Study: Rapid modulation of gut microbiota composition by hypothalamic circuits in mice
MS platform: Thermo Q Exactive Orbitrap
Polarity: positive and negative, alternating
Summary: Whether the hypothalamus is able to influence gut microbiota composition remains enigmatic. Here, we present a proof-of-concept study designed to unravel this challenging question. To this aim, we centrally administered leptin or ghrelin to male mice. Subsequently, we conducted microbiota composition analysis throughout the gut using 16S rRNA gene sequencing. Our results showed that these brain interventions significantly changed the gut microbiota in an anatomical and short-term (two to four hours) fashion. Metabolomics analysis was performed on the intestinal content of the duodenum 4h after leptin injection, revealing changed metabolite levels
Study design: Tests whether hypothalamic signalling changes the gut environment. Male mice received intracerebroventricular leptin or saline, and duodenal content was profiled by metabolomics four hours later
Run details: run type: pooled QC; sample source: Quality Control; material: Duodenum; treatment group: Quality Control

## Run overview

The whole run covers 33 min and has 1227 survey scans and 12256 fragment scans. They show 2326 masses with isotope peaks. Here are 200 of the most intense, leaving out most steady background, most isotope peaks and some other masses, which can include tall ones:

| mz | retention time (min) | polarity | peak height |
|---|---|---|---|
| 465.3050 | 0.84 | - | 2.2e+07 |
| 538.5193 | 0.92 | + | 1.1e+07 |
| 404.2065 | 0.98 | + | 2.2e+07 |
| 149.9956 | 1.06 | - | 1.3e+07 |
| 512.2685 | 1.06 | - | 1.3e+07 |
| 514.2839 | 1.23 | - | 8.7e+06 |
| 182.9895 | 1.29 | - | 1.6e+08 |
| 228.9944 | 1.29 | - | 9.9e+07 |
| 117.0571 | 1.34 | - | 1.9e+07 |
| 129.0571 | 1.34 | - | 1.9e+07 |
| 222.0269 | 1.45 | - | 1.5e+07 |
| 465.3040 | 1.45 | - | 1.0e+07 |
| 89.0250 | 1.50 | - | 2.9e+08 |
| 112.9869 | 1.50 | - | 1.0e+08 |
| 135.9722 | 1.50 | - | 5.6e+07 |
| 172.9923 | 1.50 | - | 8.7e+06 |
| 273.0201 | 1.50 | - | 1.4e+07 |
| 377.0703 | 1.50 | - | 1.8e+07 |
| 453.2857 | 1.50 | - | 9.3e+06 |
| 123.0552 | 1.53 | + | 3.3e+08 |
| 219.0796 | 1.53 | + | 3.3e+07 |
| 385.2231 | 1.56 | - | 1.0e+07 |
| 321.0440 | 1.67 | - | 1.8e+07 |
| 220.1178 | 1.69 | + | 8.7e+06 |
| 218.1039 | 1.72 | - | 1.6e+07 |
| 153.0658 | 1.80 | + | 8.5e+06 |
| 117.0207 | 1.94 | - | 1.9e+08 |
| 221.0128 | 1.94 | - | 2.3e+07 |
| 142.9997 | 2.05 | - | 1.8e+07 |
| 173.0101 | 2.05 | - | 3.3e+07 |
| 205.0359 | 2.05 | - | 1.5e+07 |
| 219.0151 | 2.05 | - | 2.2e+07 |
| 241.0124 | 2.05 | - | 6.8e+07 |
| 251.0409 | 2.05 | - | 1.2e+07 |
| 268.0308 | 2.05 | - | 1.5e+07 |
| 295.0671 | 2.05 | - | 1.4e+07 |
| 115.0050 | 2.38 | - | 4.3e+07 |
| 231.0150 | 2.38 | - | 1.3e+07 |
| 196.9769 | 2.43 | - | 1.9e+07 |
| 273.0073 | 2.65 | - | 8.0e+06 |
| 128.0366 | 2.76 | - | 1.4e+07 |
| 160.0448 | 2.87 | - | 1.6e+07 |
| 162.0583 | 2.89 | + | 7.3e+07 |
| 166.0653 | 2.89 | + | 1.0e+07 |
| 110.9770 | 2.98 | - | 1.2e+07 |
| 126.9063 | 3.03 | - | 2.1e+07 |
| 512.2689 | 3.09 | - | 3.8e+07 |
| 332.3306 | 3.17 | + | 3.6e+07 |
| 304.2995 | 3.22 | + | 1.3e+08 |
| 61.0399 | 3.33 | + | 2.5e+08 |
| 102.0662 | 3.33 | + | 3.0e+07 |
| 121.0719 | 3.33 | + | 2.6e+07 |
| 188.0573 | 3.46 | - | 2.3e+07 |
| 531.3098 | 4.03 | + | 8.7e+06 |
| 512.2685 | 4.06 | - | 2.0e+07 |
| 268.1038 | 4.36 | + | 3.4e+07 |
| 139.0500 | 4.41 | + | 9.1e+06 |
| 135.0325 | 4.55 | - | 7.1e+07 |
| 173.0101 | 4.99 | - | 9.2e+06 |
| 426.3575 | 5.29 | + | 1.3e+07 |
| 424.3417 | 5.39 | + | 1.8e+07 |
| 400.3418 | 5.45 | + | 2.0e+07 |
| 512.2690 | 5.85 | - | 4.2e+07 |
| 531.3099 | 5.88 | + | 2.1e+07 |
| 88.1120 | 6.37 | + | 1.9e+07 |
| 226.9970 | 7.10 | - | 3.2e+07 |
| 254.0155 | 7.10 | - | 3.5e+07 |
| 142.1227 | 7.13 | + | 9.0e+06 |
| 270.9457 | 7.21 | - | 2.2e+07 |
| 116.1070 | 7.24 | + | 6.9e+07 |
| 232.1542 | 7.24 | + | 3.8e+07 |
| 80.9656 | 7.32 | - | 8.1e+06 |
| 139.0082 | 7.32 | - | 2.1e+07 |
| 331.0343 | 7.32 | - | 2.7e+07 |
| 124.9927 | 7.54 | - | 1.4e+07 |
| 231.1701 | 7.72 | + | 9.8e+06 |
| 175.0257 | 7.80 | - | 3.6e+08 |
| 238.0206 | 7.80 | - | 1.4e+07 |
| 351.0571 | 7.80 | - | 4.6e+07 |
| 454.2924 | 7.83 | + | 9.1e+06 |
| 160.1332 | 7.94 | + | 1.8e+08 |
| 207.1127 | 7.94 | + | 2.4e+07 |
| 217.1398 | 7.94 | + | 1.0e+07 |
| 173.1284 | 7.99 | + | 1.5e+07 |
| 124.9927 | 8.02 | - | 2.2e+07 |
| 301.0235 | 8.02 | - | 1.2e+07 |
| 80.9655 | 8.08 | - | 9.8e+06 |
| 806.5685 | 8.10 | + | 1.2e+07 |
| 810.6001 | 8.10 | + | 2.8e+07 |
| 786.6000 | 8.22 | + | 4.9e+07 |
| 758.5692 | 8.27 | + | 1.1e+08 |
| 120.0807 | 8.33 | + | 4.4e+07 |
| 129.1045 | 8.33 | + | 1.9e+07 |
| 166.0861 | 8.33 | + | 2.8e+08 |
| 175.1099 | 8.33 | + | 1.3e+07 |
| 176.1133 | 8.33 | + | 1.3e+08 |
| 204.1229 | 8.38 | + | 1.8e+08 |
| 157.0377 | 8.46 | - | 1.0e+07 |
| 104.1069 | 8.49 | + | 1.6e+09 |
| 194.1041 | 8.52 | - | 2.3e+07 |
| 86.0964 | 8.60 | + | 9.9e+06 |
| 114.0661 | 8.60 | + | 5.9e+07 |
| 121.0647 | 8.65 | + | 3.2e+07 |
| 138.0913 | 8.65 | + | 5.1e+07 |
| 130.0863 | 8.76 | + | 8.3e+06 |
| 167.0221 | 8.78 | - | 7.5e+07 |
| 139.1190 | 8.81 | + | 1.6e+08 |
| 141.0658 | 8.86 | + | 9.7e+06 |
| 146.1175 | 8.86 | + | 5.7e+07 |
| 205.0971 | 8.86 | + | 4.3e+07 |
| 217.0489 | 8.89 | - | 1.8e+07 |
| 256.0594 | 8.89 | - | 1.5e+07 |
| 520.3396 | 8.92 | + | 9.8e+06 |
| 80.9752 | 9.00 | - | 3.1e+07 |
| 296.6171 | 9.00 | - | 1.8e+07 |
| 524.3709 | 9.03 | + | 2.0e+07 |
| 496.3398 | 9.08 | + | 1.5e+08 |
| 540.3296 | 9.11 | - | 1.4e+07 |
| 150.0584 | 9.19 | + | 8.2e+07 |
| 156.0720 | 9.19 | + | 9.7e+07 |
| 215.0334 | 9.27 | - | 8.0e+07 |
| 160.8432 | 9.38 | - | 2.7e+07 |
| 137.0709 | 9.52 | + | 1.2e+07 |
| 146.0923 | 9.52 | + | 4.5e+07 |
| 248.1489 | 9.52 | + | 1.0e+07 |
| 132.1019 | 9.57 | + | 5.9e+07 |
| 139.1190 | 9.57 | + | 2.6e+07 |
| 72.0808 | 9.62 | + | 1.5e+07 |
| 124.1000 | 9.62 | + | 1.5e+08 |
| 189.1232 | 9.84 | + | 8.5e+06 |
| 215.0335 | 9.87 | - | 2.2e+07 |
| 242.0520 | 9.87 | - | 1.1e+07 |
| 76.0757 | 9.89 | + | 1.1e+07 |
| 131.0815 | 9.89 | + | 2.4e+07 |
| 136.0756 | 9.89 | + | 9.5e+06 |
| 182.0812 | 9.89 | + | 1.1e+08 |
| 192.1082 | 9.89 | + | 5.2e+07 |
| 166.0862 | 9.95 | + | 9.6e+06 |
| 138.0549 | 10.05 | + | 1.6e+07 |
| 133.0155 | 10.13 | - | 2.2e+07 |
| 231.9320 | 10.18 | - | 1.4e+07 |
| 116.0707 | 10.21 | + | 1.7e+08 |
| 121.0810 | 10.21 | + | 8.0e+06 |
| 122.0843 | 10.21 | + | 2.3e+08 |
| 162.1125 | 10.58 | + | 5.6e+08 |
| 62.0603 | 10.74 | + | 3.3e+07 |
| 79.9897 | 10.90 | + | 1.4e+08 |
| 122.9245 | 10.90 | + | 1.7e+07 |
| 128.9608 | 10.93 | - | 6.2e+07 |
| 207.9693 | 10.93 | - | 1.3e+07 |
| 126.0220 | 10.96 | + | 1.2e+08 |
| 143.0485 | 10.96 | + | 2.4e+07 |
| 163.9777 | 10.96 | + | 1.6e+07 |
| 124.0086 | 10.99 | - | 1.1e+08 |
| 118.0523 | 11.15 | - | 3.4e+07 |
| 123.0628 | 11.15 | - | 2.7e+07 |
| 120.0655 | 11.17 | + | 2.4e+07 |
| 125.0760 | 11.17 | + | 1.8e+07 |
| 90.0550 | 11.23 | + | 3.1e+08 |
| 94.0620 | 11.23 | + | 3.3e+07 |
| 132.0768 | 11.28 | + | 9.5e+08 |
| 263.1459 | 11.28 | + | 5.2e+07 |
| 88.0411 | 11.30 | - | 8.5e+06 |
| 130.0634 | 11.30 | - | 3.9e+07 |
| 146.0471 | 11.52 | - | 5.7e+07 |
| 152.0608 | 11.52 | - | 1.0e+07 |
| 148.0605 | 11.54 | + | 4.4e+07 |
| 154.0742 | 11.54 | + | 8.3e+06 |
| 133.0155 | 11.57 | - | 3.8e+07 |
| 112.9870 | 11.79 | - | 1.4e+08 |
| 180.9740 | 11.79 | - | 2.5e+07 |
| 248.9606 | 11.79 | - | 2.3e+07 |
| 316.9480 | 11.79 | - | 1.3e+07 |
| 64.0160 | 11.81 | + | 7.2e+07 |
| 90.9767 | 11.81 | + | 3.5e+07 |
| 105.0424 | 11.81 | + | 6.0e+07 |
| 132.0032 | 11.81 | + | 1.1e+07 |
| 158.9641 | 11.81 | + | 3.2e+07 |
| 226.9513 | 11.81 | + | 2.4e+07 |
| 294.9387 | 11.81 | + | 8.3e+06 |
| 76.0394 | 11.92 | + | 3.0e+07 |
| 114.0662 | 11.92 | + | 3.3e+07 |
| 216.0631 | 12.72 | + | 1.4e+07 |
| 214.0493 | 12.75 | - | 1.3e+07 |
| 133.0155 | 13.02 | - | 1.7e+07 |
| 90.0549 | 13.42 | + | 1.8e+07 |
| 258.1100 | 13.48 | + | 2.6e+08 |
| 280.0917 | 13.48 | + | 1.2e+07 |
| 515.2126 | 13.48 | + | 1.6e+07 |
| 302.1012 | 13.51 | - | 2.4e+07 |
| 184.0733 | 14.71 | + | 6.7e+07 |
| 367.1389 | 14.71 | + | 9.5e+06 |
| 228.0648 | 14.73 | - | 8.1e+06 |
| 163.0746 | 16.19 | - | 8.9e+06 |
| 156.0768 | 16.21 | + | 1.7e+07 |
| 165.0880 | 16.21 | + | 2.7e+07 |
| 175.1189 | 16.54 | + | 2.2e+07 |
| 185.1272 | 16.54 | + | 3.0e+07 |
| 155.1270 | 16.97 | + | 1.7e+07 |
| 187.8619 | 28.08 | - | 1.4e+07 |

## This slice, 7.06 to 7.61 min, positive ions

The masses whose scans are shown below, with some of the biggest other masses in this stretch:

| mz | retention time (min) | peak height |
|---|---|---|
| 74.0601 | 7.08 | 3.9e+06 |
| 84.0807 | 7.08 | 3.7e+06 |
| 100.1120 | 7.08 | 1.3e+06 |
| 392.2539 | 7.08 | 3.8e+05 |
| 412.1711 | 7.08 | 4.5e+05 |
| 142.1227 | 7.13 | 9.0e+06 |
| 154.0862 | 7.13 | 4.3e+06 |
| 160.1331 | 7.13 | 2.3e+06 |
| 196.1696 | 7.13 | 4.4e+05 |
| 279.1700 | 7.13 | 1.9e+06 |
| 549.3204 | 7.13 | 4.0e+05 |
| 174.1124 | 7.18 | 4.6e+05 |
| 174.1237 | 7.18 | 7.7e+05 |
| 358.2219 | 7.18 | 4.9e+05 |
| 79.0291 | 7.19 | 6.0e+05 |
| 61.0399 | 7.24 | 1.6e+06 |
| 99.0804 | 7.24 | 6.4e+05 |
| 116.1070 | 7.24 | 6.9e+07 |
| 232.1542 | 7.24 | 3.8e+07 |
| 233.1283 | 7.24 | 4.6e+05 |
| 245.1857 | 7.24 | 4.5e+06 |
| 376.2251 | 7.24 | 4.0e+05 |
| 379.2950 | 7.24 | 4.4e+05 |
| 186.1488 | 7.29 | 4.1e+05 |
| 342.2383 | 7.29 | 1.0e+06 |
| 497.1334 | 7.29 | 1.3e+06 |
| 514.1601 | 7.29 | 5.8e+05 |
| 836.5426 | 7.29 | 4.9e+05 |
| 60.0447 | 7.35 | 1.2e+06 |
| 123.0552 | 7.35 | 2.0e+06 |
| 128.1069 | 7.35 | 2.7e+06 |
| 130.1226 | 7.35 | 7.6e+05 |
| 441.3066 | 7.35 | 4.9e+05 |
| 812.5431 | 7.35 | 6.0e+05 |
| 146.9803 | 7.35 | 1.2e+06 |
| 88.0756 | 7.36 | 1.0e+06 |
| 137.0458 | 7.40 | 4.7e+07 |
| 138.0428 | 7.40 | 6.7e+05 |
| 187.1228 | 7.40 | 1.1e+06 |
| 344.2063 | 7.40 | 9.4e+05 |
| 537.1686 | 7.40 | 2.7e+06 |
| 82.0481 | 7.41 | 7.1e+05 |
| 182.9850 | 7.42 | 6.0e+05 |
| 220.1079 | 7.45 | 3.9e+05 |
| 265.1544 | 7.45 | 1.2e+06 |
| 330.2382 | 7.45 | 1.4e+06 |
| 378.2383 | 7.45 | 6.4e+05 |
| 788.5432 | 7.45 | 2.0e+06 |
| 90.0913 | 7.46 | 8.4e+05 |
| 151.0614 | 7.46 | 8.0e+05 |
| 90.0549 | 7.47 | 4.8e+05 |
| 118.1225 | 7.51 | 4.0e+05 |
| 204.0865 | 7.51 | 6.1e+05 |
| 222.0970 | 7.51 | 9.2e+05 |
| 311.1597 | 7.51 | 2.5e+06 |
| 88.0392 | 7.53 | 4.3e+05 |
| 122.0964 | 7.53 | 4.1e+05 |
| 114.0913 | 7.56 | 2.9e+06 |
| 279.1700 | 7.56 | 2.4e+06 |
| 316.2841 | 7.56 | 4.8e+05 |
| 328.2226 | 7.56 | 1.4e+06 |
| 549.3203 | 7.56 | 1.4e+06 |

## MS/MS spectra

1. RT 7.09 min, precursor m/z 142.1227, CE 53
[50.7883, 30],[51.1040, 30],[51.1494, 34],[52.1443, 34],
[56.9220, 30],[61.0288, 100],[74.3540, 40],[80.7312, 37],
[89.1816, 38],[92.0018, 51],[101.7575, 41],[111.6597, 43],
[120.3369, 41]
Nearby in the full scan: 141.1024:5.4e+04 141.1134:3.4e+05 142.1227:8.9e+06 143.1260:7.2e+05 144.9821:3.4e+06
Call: Composition C8H16NO+; not identified further. Some main peaks are unassigned, so the spectrum may be mixed.

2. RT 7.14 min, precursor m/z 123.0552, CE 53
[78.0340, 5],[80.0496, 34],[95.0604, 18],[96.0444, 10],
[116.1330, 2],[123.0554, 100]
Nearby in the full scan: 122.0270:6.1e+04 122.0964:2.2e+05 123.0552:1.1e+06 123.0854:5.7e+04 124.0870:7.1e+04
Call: [M+H]+ of C6H6N2O; a weak lead is Nicotinamide, NC(=O)c1cccnc1 or something close to it. (p = 0.59). Likely class: Pyridines and derivatives.
Chance of each structure for C6H6N2O [M+H]+: Nicotinamide, NC(=O)c1cccnc1, p=44%; Isonicotinamide, NC(=O)c1ccncc1, p=4%; something else, p=52%
Peak formulas, by exact mass: 78.0340: C5H4N+ (CH3NO lost); 80.0496: C5H6N+ (HNCO lost); 95.0604: C5H7N2+ (CO lost); 96.0444: C5H6NO+ (HCN lost); 123.0554: C6H7N2O+ (precursor)

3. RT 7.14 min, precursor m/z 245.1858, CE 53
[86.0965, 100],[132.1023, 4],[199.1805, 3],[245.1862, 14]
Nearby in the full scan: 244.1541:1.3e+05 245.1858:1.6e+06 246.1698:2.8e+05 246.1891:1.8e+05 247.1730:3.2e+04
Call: Likely formula C12H24N2O3 ([M+H]+, ion C12H25N2O3+). (p = 1.00).
Chance of each structure for C12H24N2O3 [M+H]+: Isoleucylisoleucine, CCC(C)C(N)C(=O)NC(C(=O)O)C(C)CC, p=6%; Leucylleucine, CC(C)CC(N)C(=O)NC(CC(C)C)C(=O)O, p=5%; H-Leu-Ile-OH, CCC(C)C(NC(=O)C(N)CC(C)C)C(=O)O, p=5%; H-Ile-Leu-OH, CCC(C)C(N)C(=O)NC(CC(C)C)C(=O)O, p=4%; something else, p=80%
Peak formulas, by exact mass: 86.0965: C5H12N+; 132.1023: C6H14NO2+; 245.1862: C12H25N2O3+ (precursor)

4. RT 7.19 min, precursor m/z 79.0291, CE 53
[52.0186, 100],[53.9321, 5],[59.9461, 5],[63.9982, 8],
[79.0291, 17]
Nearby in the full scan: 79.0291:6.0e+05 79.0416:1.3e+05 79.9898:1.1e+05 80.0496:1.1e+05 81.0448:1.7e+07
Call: Likely formula C4H2N2 ([M+H]+, ion C4H3N2+). (p = 0.84).
Peak formulas, by exact mass: 52.0186: C3H2N+ (HCN lost); 79.0291: C4H3N2+ (precursor)

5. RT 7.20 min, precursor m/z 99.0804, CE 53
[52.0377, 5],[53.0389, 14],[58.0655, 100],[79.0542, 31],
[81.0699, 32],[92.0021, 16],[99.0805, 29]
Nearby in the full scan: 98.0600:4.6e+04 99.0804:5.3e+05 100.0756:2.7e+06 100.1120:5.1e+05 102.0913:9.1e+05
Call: Likely formula C6H10O ([M+H]+, ion C6H11O+).

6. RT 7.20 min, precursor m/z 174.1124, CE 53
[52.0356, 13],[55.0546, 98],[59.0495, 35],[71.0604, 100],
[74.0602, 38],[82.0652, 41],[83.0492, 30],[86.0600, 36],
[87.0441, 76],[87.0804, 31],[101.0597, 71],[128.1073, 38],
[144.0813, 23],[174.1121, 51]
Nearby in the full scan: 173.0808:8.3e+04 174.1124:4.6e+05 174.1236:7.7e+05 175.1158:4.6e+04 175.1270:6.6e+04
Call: Composition C8H16NO3+; not identified further. (p = 0.99) The spectrum may be mixed.
Peak formulas, by exact mass: 55.0546: C4H7+; 59.0495: C3H7O+; 74.0602: C3H8NO+; 82.0652: C5H8N+ (C3H8O3 lost); 83.0492: C5H7O+ (C3H9NO2 lost); 86.0600: C4H8NO+ (C4H8O2 lost); 87.0441: C4H7O2+ (C4H9NO lost); 87.0804: C5H11O+ (C3H5NO2 lost); 101.0597: C5H9O2+ (C3H7NO lost); 128.1073: C7H14NO+ (CH2O2 lost); 174.1121: C8H16NO3+ (precursor)

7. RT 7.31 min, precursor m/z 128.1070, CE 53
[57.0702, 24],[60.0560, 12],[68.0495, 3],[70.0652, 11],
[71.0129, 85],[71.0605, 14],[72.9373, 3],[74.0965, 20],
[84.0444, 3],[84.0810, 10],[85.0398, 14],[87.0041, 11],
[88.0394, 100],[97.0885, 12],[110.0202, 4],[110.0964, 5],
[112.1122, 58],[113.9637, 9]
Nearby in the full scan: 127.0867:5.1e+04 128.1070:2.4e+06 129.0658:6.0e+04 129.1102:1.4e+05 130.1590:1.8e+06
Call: Composition C7H14NO+; not identified further. Some main peaks are unassigned, so the spectrum may be mixed.

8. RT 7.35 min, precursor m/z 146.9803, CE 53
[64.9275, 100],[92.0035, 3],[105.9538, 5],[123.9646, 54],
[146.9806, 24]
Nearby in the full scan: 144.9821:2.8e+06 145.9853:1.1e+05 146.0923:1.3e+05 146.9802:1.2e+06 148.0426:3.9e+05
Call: Reads as inorganic or metal-containing ion. (p = 0.80)

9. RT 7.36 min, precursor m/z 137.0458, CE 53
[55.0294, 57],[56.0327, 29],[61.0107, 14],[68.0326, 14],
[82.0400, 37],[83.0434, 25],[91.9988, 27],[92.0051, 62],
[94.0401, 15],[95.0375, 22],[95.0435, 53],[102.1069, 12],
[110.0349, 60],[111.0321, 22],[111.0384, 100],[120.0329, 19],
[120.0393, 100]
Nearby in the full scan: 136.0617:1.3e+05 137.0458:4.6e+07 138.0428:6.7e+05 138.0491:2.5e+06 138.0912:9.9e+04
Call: Likely formula C5H4N4O ([M+H]+, ion C5H5N4O+). Some main peaks are unassigned, so the spectrum may be mixed.

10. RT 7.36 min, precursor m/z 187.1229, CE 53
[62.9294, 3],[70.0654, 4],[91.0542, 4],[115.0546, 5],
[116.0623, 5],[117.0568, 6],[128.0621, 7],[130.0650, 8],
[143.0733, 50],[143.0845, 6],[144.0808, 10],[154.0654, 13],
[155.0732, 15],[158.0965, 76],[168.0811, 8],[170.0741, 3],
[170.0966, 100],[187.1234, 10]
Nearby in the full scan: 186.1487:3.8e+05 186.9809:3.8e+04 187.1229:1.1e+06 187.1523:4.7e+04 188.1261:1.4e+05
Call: [M+H]+ of C12H14N2; best candidate, uncertain: Tetrahydroharman, CC1NCCc2c1[nH]c1ccccc21. (p = 0.61).
Chance of each structure for C12H14N2 [M+H]+: Tetrahydroharman, CC1NCCc2c1[nH]c1ccccc21, p=61%; 1-methyl-2,3,4,5-tetrahydro-1H-pyrido[4,3-b]indole, CC1NCCc2[nH]c3ccccc3c21, p=6%; something else, p=33%
Peak formulas, by exact mass: 115.0546: C9H7+ (C3H8N2 lost); 130.0650: C9H8N+ (C3H7N lost); 143.0733: C10H9N+•; 144.0808: C10H10N+ (C2H5N lost); 155.0732: C11H9N+•; 158.0965: C11H12N+ (CH3N lost); 170.0966: C12H12N+ (NH3 lost); 187.1234: C12H15N2+ (precursor)

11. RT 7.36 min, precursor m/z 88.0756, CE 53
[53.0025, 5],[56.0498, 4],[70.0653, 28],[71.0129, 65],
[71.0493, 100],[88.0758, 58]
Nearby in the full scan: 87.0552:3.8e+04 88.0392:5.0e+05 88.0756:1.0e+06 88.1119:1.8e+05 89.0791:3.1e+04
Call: Likely formula C4H9NO ([M+H]+, ion C4H10NO+). (p = 0.77).
Chance of each structure for C4H9NO [M+H]+: Butyramide, CCCC(N)=O, p=33%; 1-amino-2-methylprop-2-en-1-ol, C=C(C)C(N)O, p=10%; 1-aminobut-2-en-2-ol, CC=C(O)CN, p=8%; something else, p=49%
Peak formulas, by exact mass: 70.0653: C4H8N+ (H2O lost); 71.0493: C4H7O+ (NH3 lost); 88.0758: C4H10NO+ (precursor)

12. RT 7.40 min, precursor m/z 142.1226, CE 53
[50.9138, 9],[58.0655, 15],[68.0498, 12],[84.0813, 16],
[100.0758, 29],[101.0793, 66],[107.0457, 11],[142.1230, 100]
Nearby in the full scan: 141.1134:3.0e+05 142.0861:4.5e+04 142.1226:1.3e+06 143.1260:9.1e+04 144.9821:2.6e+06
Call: Composition C8H16NO+; not identified further.

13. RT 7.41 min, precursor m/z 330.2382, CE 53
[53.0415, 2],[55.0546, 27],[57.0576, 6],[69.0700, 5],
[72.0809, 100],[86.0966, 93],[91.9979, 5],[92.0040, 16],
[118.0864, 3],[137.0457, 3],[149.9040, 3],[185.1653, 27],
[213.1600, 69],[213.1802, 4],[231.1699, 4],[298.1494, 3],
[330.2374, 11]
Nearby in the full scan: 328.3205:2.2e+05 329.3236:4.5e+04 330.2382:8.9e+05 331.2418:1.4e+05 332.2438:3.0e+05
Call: [M+H]+ of C16H31N3O4; a weak lead is Val-Val-Ile, CCC(C)C(NC(=O)C(NC(=O)C(N)C(C)C)C(C)C)C(=O)O or something close to it. (p = 0.52).
Chance of each structure for C16H31N3O4 [M+H]+: Val-Val-Ile, CCC(C)C(NC(=O)C(NC(=O)C(N)C(C)C)C(C)C)C(=O)O, p=21%; Val-Ile-Val, CCC(C)C(NC(=O)C(N)C(C)C)C(=O)NC(C(=O)O)C(C)C, p=13%; something else, p=66%
Peak formulas, by exact mass: 55.0546: C4H7+; 69.0700: C5H9+; 72.0809: C4H10N+; 86.0966: C5H12N+; 91.9979: CH2NO4+; 185.1653: C10H21N2O+; 213.1600: C11H21N2O2+; 330.2374: C16H32N3O4+ (precursor)

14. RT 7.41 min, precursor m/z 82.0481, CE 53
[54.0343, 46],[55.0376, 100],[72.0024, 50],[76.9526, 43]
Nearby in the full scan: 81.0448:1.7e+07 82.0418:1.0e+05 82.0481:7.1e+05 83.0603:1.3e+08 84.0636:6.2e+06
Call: Composition C4H5N2+; not identified further. The selected precursor is its M+1 isotope peak.

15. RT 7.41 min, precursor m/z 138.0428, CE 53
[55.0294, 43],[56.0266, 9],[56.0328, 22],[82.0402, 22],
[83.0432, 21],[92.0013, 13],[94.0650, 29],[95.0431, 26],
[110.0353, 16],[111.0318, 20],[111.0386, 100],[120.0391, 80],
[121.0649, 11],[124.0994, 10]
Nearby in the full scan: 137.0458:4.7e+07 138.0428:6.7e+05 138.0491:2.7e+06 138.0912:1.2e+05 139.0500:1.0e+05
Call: Unknown. The spectrum may be mixed.

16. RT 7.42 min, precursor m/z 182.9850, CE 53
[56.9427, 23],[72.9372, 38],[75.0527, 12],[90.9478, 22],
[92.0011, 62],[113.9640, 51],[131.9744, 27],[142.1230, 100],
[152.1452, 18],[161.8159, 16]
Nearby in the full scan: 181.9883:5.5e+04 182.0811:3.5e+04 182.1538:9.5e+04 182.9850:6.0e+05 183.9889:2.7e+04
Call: Reads as inorganic or metal-containing ion. (p = 0.80)

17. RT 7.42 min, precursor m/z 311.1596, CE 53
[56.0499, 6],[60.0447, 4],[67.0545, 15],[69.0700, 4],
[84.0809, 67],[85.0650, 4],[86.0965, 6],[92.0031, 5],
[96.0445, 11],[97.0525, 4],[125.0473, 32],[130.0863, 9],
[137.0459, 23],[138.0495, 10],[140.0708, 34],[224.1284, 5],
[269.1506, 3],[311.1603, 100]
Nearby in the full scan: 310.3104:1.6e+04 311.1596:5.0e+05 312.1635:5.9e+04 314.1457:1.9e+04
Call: Likely formula C15H22N2O5 ([M+H]+, ion C15H23N2O5+). This scan alone may not settle the call. (p = 0.85).
Peak formulas, by exact mass: 56.0499: C3H6N+; 60.0447: C2H6NO+; 67.0545: C5H7+; 69.0700: C5H9+; 84.0809: C5H10N+; 85.0650: C5H9O+; 86.0965: C5H12N+; 96.0445: C5H6NO+; 125.0473: C6H7NO2+•; 130.0863: C6H12NO2+; 140.0708: C7H10NO2+; 224.1284: C12H18NO3+ (C3H5NO2 lost); 269.1506: C13H21N2O4+ (C2H2O lost); 311.1603: C15H23N2O5+ (precursor)

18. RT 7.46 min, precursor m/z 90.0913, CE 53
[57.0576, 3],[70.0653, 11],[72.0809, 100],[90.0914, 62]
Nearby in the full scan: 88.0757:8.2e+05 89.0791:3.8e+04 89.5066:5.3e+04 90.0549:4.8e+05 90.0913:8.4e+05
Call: [M+H]+ of C4H11NO, probably Dimethylethanolamine, CN(C)CCO. (p = 0.77). Likely class: Organonitrogen compounds.
Chance of each structure for C4H11NO [M+H]+: Dimethylethanolamine, CN(C)CCO, p=77%; something else, p=23%
Peak formulas, by exact mass: 72.0809: C4H10N+ (H2O lost); 90.0914: C4H12NO+ (precursor)

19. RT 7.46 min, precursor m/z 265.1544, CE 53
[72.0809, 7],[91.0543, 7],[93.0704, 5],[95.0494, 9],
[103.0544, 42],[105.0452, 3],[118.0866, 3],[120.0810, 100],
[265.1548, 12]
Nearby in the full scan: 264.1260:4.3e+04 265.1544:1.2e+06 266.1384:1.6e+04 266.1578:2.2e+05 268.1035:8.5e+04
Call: [M+H]+ of C14H20N2O3; probably Phenylalanylvaline, CC(C)C(NC(=O)C(N)Cc1ccccc1)C(=O)O or a near isomer. (p = 0.77). Likely class: Carboxylic acids and derivatives.
Peak formulas, by exact mass: 72.0809: C4H10N+; 91.0543: C7H7+; 93.0704: C7H9+; 95.0494: C6H7O+; 103.0544: C8H7+; 120.0810: C8H10N+; 265.1548: C14H21N2O3+ (precursor)

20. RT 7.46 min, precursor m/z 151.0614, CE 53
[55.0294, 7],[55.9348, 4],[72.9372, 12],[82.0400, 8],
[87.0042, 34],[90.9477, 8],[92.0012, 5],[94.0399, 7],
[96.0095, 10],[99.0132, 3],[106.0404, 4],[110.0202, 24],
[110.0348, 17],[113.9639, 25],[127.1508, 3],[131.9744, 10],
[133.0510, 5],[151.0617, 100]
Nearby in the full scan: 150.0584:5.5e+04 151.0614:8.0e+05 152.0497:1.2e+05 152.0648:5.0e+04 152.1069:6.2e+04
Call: Composition C6H7N4O+; not identified further. This scan alone may not settle the call.

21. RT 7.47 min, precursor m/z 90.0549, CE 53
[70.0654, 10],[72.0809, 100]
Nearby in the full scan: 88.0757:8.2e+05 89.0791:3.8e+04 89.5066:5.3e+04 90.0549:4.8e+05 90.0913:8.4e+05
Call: Composition C3H8NO2+; not identified further. Some main peaks are unassigned, so the spectrum may be mixed. The spectrum may be mixed.

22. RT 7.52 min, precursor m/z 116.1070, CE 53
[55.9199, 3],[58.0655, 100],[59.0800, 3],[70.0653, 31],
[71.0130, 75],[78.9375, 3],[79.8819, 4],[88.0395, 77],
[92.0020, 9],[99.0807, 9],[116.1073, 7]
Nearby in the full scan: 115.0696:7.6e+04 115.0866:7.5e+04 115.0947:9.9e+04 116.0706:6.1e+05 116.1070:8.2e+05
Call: This mass peaks at the same time as that of scan 5, and together they fit one molecule, C6H10O, as [M+H]+ there and [M+NH4]+ here. That would make the ion C6H14NO+.

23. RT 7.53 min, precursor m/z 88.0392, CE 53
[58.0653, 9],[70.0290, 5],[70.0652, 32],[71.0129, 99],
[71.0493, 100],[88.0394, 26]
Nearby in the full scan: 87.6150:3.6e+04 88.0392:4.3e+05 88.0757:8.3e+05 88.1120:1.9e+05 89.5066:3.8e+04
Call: Composition C3H6NO2+; not identified further. The spectrum may be mixed.

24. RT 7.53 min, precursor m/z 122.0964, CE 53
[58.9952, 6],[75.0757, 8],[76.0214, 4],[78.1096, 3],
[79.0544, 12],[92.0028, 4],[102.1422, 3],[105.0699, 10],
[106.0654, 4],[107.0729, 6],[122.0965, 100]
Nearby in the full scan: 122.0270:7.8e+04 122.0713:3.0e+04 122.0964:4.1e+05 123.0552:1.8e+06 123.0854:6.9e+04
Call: Likely formula C8H11N ([M+H]+, ion C8H12N+). (p = 0.82).
Chance of each structure for C8H11N [M+H]+: 2,6-Xylidine, Cc1cccc(C)c1N, p=22%; 3,5-Xylidine, Cc1cc(C)cc(N)c1, p=9%; 2,5-Xylidine, Cc1ccc(C)c(N)c1, p=8%; 2,3-Xylidine, Cc1cccc(N)c1C, p=7%; 3,4-Dimethylaniline, Cc1ccc(N)cc1C, p=7%; something else, p=47%
Peak formulas, by exact mass: 79.0544: C6H7+ (C2H5N lost); 105.0699: C8H9+ (NH3 lost); 106.0654: C7H8N+ (CH4 lost); 107.0729: C7H9N+•; 122.0965: C8H12N+ (precursor)

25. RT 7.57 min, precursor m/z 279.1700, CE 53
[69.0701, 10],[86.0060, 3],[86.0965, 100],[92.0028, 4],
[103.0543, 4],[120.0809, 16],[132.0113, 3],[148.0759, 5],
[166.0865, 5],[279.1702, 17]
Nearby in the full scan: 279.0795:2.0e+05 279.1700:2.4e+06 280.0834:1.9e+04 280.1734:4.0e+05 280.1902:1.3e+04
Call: [M+H]+ of C15H22N2O3; a weak lead is H-Leu-Phe-OH, CC(C)CC(N)C(=O)NC(Cc1ccccc1)C(=O)O or something close to it. (p = 0.51).
Peak formulas, by exact mass: 69.0701: C5H9+; 86.0965: C5H12N+; 120.0809: C8H10N+; 148.0759: C9H10NO+; 166.0865: C9H12NO2+; 279.1702: C15H23N2O3+ (precursor)

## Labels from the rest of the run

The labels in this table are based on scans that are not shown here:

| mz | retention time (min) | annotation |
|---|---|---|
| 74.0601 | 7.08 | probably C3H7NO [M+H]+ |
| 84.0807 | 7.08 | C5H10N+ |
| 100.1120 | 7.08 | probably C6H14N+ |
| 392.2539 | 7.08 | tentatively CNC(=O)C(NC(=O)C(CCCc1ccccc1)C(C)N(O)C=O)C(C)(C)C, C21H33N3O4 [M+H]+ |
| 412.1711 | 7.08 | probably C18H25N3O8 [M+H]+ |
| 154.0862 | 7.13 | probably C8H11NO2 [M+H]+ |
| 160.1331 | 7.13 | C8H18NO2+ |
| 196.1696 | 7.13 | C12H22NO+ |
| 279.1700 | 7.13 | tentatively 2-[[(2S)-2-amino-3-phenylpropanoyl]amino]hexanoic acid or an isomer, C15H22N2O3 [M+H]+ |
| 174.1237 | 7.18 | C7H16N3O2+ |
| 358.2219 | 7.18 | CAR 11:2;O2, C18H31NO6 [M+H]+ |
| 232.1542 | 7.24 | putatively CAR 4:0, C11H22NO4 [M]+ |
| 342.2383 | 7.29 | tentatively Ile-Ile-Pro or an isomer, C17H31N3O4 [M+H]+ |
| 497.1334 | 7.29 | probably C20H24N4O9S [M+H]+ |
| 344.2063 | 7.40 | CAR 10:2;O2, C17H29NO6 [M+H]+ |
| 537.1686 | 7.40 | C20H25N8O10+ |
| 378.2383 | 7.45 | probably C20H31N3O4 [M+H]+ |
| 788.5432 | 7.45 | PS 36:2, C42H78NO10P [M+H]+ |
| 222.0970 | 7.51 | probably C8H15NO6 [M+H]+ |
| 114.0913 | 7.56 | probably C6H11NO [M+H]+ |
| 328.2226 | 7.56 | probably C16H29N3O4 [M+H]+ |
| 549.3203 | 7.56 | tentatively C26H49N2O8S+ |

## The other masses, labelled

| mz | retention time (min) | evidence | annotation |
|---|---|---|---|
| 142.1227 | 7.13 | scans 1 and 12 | probably C8H16NO+ (the spectrum may be mixed) |
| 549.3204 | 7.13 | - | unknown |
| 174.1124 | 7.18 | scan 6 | C8H16NO3+ (the spectrum may be mixed) |
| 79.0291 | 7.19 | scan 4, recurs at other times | probably C4H2N2 [M+H]+ (perhaps background, or a peak's tail) |
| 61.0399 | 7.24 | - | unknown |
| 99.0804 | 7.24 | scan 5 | probably C6H10O [M+H]+ |
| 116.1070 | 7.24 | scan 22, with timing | probably [M+NH4]+ of the molecule that gives 99.0804 (C6H10O) |
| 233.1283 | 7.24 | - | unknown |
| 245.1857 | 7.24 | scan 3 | probably C12H24N2O3 [M+H]+ |
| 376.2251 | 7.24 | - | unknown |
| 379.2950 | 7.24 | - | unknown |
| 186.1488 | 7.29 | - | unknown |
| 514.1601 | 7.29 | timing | probably [M+NH4]+ of the molecule that gives 497.1334 (C20H24N4O9S) |
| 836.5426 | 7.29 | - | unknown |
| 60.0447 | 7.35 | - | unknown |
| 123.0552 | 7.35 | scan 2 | tentatively Nicotinamide or an isomer, C6H6N2O [M+H]+ |
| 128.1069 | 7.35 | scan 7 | probably C7H14NO+ (the spectrum may be mixed) |
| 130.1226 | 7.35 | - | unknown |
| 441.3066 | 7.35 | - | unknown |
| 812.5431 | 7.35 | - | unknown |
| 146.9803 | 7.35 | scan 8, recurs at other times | probably an inorganic or metal-containing ion (perhaps background, or a peak's tail) |
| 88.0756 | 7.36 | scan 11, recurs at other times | probably C4H9NO [M+H]+ (perhaps background, or a peak's tail) |
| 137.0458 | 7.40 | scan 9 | probably C5H4N4O [M+H]+ (the spectrum may be mixed) |
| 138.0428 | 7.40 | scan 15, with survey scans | probably an isotope peak of 137.0458 |
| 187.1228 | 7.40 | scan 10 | tentatively Tetrahydroharman, C12H14N2 [M+H]+ |
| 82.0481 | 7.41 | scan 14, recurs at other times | perhaps an isotope peak of C4H5N2+ (perhaps background, or a peak's tail) |
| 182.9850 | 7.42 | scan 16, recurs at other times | probably an inorganic or metal-containing ion (perhaps background, or a peak's tail) |
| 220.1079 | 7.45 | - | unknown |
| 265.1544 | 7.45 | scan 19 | likely Phenylalanylvaline or an isomer, C14H20N2O3 [M+H]+ |
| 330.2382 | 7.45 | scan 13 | tentatively Val-Val-Ile or an isomer, C16H31N3O4 [M+H]+ |
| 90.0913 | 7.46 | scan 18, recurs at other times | likely Dimethylethanolamine, C4H11NO [M+H]+ (perhaps background, or a peak's tail) |
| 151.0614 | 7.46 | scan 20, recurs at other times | probably C6H7N4O+ (perhaps background, or a peak's tail) |
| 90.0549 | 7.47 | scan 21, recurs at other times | probably C3H8NO2+ (the spectrum may be mixed) (perhaps background, or a peak's tail) |
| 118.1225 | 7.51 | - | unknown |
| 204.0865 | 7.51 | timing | probably [M+H-H2O]+ of the molecule that gives 222.0970 (C8H15NO6) |
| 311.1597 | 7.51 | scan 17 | probably C15H22N2O5 [M+H]+ |
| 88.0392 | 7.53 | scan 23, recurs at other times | probably C3H6NO2+ (the spectrum may be mixed) (perhaps background, or a peak's tail) |
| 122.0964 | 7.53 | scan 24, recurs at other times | probably C8H11N [M+H]+ (perhaps background, or a peak's tail) |
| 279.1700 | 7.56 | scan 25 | tentatively H-Leu-Phe-OH or an isomer, C15H22N2O3 [M+H]+ |
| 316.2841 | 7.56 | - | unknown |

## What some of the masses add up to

- At 7.24 min, 2 masses probably come from one molecule, C6H10O: 99.0804 [M+H]+ and 116.1070 [M+NH4]+.
- At 7.29 min, 2 masses probably come from one molecule, C20H24N4O9S: 497.1334 [M+H]+ and 514.1601 [M+NH4]+.
- At 7.51 min, 2 masses probably come from one molecule, C8H15NO6: 222.0970 [M+H]+ and 204.0865 [M+H-H2O]+.